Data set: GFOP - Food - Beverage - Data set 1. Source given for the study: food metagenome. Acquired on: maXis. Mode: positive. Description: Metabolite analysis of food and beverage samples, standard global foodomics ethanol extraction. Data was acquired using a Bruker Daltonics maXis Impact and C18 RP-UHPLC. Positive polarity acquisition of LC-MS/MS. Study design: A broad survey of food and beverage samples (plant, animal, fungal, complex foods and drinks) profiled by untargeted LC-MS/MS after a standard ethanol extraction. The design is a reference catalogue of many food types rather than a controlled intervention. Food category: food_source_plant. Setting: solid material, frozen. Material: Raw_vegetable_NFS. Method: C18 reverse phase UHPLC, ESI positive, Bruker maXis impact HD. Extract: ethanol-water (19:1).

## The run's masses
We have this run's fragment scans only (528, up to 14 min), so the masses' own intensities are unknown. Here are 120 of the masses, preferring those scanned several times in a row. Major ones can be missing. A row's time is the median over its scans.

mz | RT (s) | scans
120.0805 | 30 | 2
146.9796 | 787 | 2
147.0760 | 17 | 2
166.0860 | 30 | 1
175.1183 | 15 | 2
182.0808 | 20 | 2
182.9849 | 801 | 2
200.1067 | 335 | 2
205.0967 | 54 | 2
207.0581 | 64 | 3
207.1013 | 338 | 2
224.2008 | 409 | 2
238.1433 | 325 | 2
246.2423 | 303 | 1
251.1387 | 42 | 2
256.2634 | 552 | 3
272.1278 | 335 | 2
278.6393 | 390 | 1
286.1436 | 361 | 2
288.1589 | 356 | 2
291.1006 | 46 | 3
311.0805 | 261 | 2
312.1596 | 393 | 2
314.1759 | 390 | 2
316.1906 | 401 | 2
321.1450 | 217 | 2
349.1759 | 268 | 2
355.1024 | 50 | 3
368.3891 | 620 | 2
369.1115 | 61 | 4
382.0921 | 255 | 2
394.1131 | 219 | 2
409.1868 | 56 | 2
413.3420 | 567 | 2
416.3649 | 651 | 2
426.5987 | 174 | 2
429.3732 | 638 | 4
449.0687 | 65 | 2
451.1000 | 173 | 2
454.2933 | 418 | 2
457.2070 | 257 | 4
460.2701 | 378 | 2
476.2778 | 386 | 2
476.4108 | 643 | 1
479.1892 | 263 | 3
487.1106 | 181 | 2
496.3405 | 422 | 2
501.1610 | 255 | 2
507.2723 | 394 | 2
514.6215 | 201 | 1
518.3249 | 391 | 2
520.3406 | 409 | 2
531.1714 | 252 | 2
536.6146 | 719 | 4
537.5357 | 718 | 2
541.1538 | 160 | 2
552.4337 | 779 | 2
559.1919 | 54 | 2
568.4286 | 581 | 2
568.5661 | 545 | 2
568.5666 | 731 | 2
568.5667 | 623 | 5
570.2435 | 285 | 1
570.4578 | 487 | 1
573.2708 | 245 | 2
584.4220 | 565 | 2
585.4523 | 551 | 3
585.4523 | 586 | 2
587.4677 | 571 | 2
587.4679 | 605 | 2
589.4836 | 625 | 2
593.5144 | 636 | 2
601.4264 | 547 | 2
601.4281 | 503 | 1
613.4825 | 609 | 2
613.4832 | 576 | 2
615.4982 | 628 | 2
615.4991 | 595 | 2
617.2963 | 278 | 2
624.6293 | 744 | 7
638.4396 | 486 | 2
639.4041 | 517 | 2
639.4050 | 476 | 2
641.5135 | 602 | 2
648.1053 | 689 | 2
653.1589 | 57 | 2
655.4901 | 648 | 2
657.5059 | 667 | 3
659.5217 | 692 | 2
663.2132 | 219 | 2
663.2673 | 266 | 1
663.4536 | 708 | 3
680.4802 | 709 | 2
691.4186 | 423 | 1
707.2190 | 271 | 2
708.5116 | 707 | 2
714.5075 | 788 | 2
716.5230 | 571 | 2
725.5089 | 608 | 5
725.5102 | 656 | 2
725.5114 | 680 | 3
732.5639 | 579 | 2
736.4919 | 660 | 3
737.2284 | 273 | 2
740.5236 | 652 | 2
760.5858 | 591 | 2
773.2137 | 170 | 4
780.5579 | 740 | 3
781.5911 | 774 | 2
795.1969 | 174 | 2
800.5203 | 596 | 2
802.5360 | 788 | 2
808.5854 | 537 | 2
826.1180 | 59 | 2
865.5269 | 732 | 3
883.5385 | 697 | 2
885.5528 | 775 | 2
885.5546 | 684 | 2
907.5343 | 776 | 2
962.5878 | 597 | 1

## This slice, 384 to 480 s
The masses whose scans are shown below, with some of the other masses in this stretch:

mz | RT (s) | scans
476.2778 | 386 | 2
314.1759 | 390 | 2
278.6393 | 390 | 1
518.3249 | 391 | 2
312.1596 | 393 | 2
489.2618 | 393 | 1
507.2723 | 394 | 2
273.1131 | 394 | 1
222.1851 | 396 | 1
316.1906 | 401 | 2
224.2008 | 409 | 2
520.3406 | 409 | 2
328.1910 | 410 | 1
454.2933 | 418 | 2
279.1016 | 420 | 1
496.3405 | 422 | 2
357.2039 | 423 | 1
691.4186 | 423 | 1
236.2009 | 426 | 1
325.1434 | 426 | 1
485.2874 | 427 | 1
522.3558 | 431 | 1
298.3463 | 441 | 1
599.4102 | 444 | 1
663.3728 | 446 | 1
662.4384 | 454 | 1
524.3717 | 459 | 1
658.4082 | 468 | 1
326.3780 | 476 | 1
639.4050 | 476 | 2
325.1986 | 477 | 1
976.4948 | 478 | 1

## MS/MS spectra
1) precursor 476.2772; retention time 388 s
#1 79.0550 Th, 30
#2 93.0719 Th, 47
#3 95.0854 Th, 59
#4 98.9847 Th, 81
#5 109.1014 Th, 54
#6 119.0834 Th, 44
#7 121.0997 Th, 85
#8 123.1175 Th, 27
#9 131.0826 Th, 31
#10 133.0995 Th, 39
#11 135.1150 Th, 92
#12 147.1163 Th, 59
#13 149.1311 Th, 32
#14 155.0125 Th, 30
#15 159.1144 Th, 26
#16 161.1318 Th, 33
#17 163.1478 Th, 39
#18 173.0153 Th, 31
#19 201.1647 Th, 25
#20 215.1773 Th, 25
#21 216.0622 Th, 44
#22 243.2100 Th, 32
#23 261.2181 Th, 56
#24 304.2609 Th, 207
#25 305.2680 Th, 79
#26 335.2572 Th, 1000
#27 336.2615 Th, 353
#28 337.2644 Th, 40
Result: lysophosphatidylethanolamine; LPE 18:3; C23H42NO7P; [M+H]+.

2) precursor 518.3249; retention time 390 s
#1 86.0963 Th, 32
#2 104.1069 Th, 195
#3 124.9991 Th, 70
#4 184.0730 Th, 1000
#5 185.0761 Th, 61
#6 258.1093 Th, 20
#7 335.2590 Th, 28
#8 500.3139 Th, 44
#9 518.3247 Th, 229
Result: Fragments are those of a lysophosphatidylcholine. Mass fits LPC 18:3, C26H48NO7P, as [M+H]+.

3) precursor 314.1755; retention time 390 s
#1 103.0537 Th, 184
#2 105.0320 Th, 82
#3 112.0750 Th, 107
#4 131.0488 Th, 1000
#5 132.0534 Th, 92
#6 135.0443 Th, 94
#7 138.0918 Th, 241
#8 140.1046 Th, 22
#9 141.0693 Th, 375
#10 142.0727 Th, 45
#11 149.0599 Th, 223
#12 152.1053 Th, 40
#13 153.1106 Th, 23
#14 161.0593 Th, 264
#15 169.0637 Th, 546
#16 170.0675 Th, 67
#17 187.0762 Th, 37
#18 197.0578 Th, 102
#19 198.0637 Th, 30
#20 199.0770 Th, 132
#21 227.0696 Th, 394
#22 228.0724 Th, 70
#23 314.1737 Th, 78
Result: Ion formula C19H24NO3+; adduct and structure open. Likely class: Benzodioxoles.

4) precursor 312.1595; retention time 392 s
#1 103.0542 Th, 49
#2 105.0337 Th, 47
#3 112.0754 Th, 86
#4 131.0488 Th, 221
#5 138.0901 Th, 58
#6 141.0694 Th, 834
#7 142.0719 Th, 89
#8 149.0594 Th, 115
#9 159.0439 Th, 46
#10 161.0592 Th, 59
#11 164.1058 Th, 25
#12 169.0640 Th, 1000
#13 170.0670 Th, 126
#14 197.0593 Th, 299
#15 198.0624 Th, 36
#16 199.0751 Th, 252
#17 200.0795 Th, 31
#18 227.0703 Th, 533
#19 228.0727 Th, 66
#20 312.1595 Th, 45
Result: Ion formula C19H22NO3+; adduct and structure open. Likely class: Benzodioxoles.

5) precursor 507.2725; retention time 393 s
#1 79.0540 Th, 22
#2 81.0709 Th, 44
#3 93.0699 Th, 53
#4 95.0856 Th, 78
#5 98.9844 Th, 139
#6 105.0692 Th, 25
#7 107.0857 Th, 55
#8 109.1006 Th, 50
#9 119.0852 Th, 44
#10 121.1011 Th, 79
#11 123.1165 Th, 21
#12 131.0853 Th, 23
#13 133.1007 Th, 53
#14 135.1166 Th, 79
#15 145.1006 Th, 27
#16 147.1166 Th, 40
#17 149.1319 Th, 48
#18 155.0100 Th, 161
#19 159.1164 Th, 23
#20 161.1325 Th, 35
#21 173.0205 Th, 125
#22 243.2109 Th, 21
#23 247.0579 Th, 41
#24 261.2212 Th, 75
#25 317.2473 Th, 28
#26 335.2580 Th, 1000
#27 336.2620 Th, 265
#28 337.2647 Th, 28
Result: Likely the lipid LPG 18:3 (C24H43O9P, [M+H]+).

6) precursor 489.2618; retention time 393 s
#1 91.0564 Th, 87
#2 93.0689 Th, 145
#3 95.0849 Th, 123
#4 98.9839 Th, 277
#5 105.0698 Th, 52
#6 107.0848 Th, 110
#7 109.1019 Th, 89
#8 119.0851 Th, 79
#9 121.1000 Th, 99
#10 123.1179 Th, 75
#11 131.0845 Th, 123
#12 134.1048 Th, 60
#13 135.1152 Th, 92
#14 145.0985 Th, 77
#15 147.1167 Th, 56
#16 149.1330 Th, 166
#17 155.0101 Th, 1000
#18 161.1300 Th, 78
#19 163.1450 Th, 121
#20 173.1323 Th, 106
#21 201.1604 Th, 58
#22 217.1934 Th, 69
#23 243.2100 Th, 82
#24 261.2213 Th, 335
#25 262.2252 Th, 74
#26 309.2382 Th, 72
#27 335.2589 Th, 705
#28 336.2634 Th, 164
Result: Elutes with scan 5, and the two masses fit one molecule, C24H43O9P, as [M+H]+ there and [M+H-H2O]+ here. The ion is then C24H42O8P+.

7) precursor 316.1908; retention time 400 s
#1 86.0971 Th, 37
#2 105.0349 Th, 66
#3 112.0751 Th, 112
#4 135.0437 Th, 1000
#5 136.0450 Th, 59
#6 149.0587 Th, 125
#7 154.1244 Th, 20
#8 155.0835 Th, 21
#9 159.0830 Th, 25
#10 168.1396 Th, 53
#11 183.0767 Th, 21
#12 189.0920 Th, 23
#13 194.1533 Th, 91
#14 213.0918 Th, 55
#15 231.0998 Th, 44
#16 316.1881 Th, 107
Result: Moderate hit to piperettine, O=C(CCCCC=Cc1ccc2c(c1)OCO2)N1CCCCC1; C19H25NO3 as [M+H]+. The formula is firmer than the structure. (Organoheterocyclic compounds / Benzodioxoles)

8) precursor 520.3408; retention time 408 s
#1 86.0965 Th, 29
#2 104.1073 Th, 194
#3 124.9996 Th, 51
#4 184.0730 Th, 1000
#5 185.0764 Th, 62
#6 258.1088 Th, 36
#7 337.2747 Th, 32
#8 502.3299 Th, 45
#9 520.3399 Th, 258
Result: lysophosphatidylcholine; LPC 18:2; C26H50NO7P; [M+H]+.

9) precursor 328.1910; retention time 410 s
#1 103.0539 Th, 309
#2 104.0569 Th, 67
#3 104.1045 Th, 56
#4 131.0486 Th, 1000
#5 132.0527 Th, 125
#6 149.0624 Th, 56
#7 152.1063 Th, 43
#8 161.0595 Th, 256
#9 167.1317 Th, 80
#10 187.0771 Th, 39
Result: Ion formula C20H26NO3+; adduct and structure open. Likely class: Benzodioxoles.

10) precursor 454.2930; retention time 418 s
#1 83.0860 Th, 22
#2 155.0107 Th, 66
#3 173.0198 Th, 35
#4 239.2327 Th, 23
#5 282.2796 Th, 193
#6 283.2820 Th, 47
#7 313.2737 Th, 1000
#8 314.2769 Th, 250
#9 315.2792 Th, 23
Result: Fragments are those of a lysophosphatidylethanolamine. Mass fits LPE 16:0, C21H44NO7P, as [M+H]+.

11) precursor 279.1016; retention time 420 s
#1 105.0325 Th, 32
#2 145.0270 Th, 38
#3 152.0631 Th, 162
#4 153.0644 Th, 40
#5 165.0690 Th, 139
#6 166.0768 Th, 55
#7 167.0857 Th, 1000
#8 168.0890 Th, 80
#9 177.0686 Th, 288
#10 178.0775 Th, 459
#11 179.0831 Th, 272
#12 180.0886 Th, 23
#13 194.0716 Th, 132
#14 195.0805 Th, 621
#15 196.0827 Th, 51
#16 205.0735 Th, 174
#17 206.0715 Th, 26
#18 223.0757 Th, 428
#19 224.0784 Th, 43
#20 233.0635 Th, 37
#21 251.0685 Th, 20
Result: Ion formula C18H15O3+; adduct and structure open.
Candidates for C18H14O3 [M+H]+, with the chance of each:
- 2-ethoxy-3-phenylnaphthalene-1,4-dione, CCOC1=C(c2ccccc2)C(=O)c2ccccc2C1=O, p=0.29
- none of these, p=0.71

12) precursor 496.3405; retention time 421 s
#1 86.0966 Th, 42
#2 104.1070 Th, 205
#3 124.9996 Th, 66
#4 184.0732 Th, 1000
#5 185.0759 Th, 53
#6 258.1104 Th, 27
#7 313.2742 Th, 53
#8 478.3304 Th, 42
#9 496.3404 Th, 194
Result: LPC 16:0, C24H50NO7P, [M+H]+; lysophosphatidylcholine by its class-specific fragments.

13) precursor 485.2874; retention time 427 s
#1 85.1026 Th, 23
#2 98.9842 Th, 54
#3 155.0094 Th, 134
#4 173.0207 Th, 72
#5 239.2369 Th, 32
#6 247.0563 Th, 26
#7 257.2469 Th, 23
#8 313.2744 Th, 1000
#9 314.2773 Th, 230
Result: C22H45O9P, seen as [M+H]+: LPG 16:0. Belongs to lysophosphatidylglycerol.

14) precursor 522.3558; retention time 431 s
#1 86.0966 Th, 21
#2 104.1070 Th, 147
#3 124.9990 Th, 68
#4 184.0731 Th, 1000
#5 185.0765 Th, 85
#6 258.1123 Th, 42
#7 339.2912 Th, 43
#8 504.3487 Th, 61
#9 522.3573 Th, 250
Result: Fragments are those of a lysophosphatidylcholine. Mass fits LPC 18:1, C26H52NO7P, as [M+H]+. Double-bond position and branching are not determined.

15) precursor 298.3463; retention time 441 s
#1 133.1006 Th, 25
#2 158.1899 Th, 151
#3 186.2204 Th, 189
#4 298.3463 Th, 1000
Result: Ion formula C20H44N+; adduct and structure open. Likely class: Organonitrogen compounds.

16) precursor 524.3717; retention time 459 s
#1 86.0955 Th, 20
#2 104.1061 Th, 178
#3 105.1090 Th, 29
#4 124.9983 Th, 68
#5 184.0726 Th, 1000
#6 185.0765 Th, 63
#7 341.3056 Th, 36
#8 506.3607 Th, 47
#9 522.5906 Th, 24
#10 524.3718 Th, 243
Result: Lipid: LPC 18:0 (C26H54NO7P, [M+H]+).

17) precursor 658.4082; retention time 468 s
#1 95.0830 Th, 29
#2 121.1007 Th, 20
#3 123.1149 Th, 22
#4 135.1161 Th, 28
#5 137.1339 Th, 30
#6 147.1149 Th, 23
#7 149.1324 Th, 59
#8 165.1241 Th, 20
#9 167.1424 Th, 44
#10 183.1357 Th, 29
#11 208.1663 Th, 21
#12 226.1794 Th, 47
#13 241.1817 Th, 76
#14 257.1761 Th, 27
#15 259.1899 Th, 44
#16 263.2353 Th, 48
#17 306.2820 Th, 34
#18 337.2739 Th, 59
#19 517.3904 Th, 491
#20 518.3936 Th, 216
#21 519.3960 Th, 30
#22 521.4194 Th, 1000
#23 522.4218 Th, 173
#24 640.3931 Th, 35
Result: Mass differences fit C2H8NO4P to 517.3904. By mass alone: 149.1324 C11H17+.

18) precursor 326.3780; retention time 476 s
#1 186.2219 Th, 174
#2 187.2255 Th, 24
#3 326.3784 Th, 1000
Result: Didecyl-dimethylammonium, CCCCCCCCCC[N+](C)(C)CCCCCCCCCC or a close isomer (C22H48N, [M]+). Likely class: Organonitrogen compounds.

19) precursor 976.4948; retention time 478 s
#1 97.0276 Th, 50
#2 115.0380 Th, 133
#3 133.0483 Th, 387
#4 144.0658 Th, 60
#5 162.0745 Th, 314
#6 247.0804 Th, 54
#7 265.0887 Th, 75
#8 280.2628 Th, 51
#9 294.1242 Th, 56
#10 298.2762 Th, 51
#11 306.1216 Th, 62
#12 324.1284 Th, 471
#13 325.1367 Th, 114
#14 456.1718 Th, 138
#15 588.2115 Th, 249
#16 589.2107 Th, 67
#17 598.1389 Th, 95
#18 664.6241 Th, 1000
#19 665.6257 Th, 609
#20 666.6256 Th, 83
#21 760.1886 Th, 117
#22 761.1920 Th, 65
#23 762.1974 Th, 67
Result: By mass alone: 144.0658 C6H10NO3+, 115.0380 C5H7O3+.

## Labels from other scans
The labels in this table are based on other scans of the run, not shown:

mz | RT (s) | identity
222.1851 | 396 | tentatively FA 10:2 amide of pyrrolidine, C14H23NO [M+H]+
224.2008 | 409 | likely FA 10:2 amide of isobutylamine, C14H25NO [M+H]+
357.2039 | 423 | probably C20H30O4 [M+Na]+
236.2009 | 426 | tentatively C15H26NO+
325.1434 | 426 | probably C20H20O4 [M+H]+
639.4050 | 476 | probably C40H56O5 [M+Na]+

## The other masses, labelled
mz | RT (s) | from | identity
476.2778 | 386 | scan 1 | LPE 18:3, C23H42NO7P [M+H]+
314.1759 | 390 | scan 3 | C19H24NO3+
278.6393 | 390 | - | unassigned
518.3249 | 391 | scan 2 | LPC 18:3, C26H48NO7P [M+H]+
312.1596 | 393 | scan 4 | C19H22NO3+
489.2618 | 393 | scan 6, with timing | probably [M+H-H2O]+ of the molecule that gives 507.2723 (likely LPG 18:3)
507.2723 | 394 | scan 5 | likely LPG 18:3, C24H43O9P [M+H]+
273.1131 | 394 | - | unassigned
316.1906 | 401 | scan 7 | tentatively piperettine or an isomer, C19H25NO3 [M+H]+
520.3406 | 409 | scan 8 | LPC 18:2, C26H50NO7P [M+H]+
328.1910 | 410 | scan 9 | C20H26NO3+
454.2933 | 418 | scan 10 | LPE 16:0, C21H44NO7P [M+H]+
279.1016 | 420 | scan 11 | C18H15O3+
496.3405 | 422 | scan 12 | LPC 16:0, C24H50NO7P [M+H]+
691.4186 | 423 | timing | probably [2M+Na]+ of the molecule that gives 357.2039 (C20H30O4)
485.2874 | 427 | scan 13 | putatively LPG 16:0, C22H45O9P [M+H]+
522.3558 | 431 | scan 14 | LPC 18:1, C26H52NO7P [M+H]+
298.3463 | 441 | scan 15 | C20H44N+
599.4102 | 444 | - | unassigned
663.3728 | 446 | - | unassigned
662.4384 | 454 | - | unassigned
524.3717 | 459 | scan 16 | LPC 18:0, C26H54NO7P [M+H]+
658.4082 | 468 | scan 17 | unassigned
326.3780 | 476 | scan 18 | Didecyl-dimethylammonium or an isomer, C22H48N [M]+, usually a lab contaminant
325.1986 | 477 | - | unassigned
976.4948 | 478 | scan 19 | unassigned

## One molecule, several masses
- At 394 s, 2 masses probably come from one molecule, likely LPG 18:3 (C24H43O9P): 507.2723 [M+H]+ and 489.2618 [M+H-H2O]+.
- At 423 s, 2 masses probably come from one molecule, C20H30O4: 357.2039 [M+Na]+ and 691.4186 [2M+Na]+.